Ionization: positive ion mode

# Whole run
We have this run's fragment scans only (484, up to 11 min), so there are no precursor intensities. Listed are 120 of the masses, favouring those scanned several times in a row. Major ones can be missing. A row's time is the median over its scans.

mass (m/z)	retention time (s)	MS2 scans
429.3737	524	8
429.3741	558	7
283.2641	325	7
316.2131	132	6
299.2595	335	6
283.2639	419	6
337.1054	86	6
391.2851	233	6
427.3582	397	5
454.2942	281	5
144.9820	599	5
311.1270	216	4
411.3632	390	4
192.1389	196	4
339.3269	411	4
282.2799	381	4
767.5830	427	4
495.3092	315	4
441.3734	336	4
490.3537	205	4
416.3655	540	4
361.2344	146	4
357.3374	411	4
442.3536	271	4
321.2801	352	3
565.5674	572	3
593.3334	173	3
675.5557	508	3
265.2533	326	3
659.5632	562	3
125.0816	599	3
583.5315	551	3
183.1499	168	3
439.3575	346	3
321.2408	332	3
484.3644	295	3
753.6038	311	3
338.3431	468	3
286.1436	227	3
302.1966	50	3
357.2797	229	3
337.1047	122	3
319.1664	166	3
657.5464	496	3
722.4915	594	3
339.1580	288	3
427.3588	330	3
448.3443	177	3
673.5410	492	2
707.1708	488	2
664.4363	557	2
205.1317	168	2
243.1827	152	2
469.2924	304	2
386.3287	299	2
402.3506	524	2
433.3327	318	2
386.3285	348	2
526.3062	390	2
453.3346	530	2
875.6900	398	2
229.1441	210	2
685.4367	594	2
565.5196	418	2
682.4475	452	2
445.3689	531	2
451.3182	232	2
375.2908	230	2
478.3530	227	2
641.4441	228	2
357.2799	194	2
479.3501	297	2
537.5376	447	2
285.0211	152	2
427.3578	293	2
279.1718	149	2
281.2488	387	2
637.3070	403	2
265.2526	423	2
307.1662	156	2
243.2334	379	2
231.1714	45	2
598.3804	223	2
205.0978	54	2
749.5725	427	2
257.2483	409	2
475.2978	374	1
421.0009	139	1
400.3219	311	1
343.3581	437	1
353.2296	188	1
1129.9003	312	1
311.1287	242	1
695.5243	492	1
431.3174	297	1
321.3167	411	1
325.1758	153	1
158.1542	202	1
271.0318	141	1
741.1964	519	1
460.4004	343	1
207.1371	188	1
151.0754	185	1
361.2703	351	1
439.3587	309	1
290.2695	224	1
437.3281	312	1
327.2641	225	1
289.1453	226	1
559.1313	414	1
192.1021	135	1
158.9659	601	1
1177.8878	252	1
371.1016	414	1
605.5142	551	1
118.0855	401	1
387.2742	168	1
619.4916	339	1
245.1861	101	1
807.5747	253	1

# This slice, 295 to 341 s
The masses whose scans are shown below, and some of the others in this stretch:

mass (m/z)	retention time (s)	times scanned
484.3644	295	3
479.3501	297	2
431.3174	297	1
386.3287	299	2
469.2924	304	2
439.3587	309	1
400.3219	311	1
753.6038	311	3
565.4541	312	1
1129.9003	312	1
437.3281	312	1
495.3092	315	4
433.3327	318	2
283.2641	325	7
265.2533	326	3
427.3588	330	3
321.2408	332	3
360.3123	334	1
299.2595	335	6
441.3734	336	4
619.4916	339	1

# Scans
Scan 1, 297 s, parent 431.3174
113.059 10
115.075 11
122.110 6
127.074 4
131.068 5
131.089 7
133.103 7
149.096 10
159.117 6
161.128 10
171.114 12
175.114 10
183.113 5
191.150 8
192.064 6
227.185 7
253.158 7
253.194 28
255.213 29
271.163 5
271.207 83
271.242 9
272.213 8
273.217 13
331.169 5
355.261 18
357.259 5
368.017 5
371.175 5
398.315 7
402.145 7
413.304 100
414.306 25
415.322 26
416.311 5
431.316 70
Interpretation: Ion formula C27H43O4+; adduct and structure open.
Assigned peaks: 113.059 C6H9O2+ | 115.075 C6H11O2+ | 127.074 C7H11O2+ | 149.096 C10H13O+ | 159.117 C12H15+ | 253.194 C19H25+ | 271.207 C19H27O+ | 271.242 C20H31+ | 355.261 C24H35O2+ loss of C3H8O2 | 413.304 C27H41O3+ loss of H2O | 431.316 C27H43O4+ (precursor)

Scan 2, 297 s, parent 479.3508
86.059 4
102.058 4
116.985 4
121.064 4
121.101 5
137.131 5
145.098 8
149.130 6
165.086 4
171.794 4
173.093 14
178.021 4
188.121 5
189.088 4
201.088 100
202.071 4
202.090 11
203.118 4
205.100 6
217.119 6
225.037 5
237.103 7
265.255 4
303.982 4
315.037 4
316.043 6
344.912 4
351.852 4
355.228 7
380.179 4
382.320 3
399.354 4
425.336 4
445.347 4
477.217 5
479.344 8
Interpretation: Ion formula probably C30H48NaO3+.
Assigned peaks: 121.101 C9H13+ | 173.093 C10H14NaO+ | 189.088 C10H14NaO2+ | 201.088 C11H14NaO2+ | 217.119 C12H18NaO2+ | 425.336 C27H46NaO2+ loss of C3H2O | 479.344 C30H48NaO3+ (precursor)

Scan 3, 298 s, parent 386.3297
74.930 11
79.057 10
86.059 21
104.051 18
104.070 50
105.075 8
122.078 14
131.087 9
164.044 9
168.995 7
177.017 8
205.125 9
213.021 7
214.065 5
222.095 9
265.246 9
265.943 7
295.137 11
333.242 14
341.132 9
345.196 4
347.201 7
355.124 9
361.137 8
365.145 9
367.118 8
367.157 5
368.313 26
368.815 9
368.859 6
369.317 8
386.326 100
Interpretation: Ion formula C22H44NO4+; adduct and structure open. This scan alone may not settle the call.

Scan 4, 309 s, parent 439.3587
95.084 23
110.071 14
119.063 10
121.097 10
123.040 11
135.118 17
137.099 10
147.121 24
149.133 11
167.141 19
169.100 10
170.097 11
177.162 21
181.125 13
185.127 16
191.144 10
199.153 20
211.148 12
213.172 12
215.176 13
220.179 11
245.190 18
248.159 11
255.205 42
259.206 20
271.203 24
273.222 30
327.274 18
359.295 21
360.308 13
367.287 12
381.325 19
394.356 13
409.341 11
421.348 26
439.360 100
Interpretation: Ion formula probably C30H47O2+.

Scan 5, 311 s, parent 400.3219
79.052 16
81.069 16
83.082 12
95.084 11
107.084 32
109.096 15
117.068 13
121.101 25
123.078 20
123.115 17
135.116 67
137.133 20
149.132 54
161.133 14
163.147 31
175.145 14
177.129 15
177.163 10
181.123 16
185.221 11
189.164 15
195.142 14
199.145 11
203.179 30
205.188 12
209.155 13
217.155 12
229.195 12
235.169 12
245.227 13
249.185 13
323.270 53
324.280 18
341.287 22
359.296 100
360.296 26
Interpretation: Ion formula C26H42NO2+; adduct and structure open.
Assigned peaks: 121.101 C9H13+ | 135.116 C10H15+ | 137.133 C10H17+ | 149.132 C11H17+ | 161.133 C12H17+ | 163.147 C12H19+ | 177.163 C13H21+ | 181.123 C11H17O2+ | 189.164 C14H21+ | 203.179 C15H23+ | 209.155 C13H21O2+ | 229.195 C17H25+ | 235.169 C15H23O2+ | 245.227 C18H29+ | 249.185 C16H25O2+ | 324.280 C24H36+• | 359.296 C24H39O2+ loss of C2H3N

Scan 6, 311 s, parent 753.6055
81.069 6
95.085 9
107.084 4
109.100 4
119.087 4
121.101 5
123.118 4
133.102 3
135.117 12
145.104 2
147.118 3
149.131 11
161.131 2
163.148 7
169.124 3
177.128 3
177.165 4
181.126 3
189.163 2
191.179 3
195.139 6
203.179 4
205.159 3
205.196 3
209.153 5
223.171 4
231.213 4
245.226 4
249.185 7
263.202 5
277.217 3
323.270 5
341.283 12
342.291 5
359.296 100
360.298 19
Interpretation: Ion formula C48H81O6+; adduct and structure open.
Assigned peaks: 81.069 C6H9+ | 95.085 C7H11+ | 121.101 C9H13+ | 135.117 C10H15+ | 149.131 C11H17+ | 163.148 C12H19+ | 195.139 C12H19O2+ | 203.179 C15H23+ | 209.153 C13H21O2+ | 245.226 C18H29+ | 249.185 C16H25O2+ | 341.283 C24H37O+ | 359.296 C24H39O2+

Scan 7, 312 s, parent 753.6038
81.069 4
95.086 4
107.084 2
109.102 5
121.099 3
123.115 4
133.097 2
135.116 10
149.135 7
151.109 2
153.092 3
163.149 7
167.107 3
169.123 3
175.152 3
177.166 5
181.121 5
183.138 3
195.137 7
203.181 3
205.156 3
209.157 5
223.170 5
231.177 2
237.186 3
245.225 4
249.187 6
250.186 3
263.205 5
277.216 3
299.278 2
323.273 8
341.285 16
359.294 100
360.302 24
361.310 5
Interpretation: Ion formula C48H81O6+; adduct and structure open. Likely class: Steroids and steroid derivatives.
Assigned peaks: 109.102 C8H13+ | 135.116 C10H15+ | 181.121 C11H17O2+ | 195.137 C12H19O2+ | 223.170 C14H23O2+ | 245.225 C18H29+ | 323.273 C24H35+ | 341.285 C24H37O+ | 359.294 C24H39O2+ | 360.302 C24H40O2+• | 361.310 C24H41O2+

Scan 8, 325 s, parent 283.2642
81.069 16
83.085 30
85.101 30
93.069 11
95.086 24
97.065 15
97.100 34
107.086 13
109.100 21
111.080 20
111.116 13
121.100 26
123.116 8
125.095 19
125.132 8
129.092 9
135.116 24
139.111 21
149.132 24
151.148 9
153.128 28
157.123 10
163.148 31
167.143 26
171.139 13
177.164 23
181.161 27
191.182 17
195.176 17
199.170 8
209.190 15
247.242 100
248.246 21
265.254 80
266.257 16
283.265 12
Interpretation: Ion formula C18H35O2+; adduct and structure open.
Assigned peaks: 81.069 C6H9+ | 83.085 C6H11+ | 85.101 C6H13+ | 93.069 C7H9+ | 95.086 C7H11+ | 97.065 C6H9O+ | 97.100 C7H13+ | 107.086 C8H11+ | 109.100 C8H13+ | 111.080 C7H11O+ | 111.116 C8H15+ | 121.100 C9H13+ | 123.116 C9H15+ | 125.095 C8H13O+ | 125.132 C9H17+ | 129.092 C7H13O2+ | 135.116 C10H15+ | 139.111 C9H15O+ | 149.132 C11H17+ | 151.148 C11H19+ | 153.128 C10H17O+ | 157.123 C9H17O2+ | 167.143 C11H19O+ | 171.139 C10H19O2+ | 199.170 C12H23O2+ loss of C6H12 | 209.190 C14H25O+ loss of C4H10O | 247.242 C18H31+ loss of 2 H2O | 265.254 C18H33O+ loss of H2O | 283.265 C18H35O2+ (precursor)

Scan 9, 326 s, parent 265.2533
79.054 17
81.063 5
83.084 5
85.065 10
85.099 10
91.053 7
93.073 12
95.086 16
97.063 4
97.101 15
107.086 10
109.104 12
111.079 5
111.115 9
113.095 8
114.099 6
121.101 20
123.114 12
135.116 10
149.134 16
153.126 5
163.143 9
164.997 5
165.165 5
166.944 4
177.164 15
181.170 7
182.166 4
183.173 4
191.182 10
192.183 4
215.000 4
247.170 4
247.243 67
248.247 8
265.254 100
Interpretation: Ion formula C18H33O+; adduct and structure open.
Assigned peaks: 79.054 C6H7+ | 85.065 C5H9O+ | 91.053 C7H7+ | 95.086 C7H11+ | 97.101 C7H13+ | 107.086 C8H11+ | 113.095 C7H13O+ | 121.101 C9H13+ | 135.116 C10H15+ | 177.164 C13H21+ loss of C5H12O | 183.173 C12H23O+ loss of C6H10 | 247.243 C18H31+ loss of H2O | 265.254 C18H33O+ (precursor)

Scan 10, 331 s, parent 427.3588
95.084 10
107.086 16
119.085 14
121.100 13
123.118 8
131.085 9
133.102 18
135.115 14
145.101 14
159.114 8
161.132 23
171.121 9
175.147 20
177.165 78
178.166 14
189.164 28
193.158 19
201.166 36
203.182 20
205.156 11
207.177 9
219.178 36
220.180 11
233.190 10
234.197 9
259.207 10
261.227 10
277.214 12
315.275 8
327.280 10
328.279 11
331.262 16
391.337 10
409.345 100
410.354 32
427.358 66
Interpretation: Ion formula C29H47O2+; adduct and structure open.
Assigned peaks: 107.086 C8H11+ | 119.085 C9H11+ | 131.085 C10H11+ | 145.101 C11H13+ | 161.132 C12H17+ | 175.147 C13H19+ | 189.164 C14H21+ | 193.158 C13H21O+ | 233.190 C16H25O+ | 259.207 C18H27O+ | 331.262 C22H35O2+ loss of C7H12 | 391.337 C29H43+ loss of 2 H2O | 409.345 C29H45O+ loss of H2O | 410.354 C29H46O+• | 427.358 C29H47O2+ (precursor)

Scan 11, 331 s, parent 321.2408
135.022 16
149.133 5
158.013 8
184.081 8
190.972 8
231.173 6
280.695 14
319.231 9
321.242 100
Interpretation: Ion formula C18H34NaO3+; adduct and structure open. Another ion of the same compound would help confirm this.

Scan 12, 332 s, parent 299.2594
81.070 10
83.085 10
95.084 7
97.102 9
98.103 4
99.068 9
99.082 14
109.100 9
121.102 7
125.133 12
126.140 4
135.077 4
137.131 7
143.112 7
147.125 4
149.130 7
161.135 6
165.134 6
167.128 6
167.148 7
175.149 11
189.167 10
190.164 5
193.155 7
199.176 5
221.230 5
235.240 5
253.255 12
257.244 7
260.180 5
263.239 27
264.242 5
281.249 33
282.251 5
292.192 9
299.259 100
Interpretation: Ion formula C18H35O3+; adduct and structure open.

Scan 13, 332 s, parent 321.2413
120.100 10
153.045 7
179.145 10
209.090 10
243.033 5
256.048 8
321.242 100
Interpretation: Ion formula C18H34NaO3+; adduct and structure open. Another ion of the same compound would help confirm this.

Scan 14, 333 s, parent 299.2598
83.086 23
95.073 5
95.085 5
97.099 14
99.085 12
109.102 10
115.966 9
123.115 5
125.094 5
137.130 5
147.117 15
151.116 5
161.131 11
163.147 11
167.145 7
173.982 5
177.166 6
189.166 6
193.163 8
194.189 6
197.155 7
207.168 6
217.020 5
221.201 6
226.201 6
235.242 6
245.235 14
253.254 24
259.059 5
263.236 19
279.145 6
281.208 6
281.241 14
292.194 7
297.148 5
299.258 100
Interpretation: Ion formula probably C18H35O3+.

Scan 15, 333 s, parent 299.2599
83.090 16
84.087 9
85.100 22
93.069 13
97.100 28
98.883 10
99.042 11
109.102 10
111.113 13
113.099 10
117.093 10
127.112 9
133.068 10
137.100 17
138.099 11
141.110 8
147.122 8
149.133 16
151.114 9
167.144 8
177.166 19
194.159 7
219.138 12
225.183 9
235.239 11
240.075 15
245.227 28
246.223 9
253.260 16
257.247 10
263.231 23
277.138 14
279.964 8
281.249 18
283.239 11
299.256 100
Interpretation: Ion formula probably C18H35O3+. Some main peaks are unassigned, so the spectrum may be mixed.

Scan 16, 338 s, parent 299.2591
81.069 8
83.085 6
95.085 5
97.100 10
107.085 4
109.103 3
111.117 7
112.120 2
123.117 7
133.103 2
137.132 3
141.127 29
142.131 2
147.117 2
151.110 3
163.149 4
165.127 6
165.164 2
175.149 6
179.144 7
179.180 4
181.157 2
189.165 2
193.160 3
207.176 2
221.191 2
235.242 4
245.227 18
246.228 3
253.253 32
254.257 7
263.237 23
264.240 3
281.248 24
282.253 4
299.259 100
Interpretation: Ion formula C18H35O3+; adduct and structure open. Likely class: Fatty Acyls.
Assigned peaks: 81.069 C6H9+ | 83.085 C6H11+ | 95.085 C7H11+ | 97.100 C7H13+ | 107.085 C8H11+ | 111.117 C8H15+ | 123.117 C9H15+ | 137.132 C10H17+ | 141.127 C9H17O+ | 147.117 C11H15+ | 163.149 C12H19+ | 165.164 C12H21+ | 179.180 C13H23+ | 221.191 C15H25O+ | 235.242 C17H31+ loss of CH2O2 + H2O | 245.227 C18H29+ loss of 3 H2O | 253.253 C17H33O+ loss of CH2O2 | 263.237 C18H31O+ loss of 2 H2O | 281.248 C18H33O2+ loss of H2O | 299.259 C18H35O3+ (precursor)

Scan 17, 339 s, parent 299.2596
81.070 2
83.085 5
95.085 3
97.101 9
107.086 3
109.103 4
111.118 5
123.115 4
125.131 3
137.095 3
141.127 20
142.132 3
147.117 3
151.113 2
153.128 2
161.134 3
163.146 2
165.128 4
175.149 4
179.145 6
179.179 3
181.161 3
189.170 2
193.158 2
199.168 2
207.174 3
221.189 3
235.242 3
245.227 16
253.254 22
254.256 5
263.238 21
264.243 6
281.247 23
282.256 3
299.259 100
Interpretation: Likely formula C18H34O3 ([M+H]+, ion C18H35O3+).
Possible structures for C18H34O3 [M+H]+ (probability): 10-Oxooctadecanoic acid, CCCCCCCCC(=O)CCCCCCCCC(=O)O 26% | FA 18:1+1O, CCCCCCCCC1OC1CCCCCCCC(=O)O 5% | none of these 69%
Assigned peaks: 81.070 C6H9+ | 83.085 C6H11+ | 95.085 C7H11+ | 97.101 C7H13+ | 107.086 C8H11+ | 111.118 C8H15+ | 137.095 C9H13O+ | 141.127 C9H17O+ | 147.117 C11H15+ | 153.128 C10H17O+ | 179.179 C13H23+ | 199.168 C12H23O2+ | 221.189 C15H25O+ | 235.242 C17H31+ loss of CH2O2 + H2O | 245.227 C18H29+ loss of 3 H2O | 253.254 C17H33O+ loss of CH2O2 | 263.238 C18H31O+ loss of 2 H2O | 281.247 C18H33O2+ loss of H2O | 299.259 C18H35O3+ (precursor)

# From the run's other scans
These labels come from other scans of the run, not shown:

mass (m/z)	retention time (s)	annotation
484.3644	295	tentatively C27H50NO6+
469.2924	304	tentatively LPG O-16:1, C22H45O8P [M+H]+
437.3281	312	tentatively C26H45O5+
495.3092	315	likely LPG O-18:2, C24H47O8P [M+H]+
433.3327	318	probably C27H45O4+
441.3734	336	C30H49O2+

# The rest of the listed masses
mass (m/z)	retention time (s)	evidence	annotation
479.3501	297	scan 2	tentatively C30H48NaO3+
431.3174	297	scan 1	C27H43O4+
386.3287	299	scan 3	probably C22H44NO4+
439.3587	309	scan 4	tentatively C30H47O2+
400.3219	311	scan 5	C26H42NO2+
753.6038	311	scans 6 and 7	C48H81O6+
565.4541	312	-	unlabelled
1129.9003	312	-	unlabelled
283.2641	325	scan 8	C18H35O2+
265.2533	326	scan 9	C18H33O+
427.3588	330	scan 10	C29H47O2+
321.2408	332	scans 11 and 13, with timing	probably [M+Na]+ of the molecule that gives 299.2595 (C18H34O3)
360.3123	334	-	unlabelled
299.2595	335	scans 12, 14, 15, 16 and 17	probably C18H34O3 [M+H]+
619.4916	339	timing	probably [2M+Na]+ of the molecule that gives 299.2595 (C18H34O3)

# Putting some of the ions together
- At 335 s, 3 masses probably come from one molecule, C18H34O3: 299.2595 [M+H]+, 321.2408 [M+Na]+ and 619.4916 [2M+Na]+.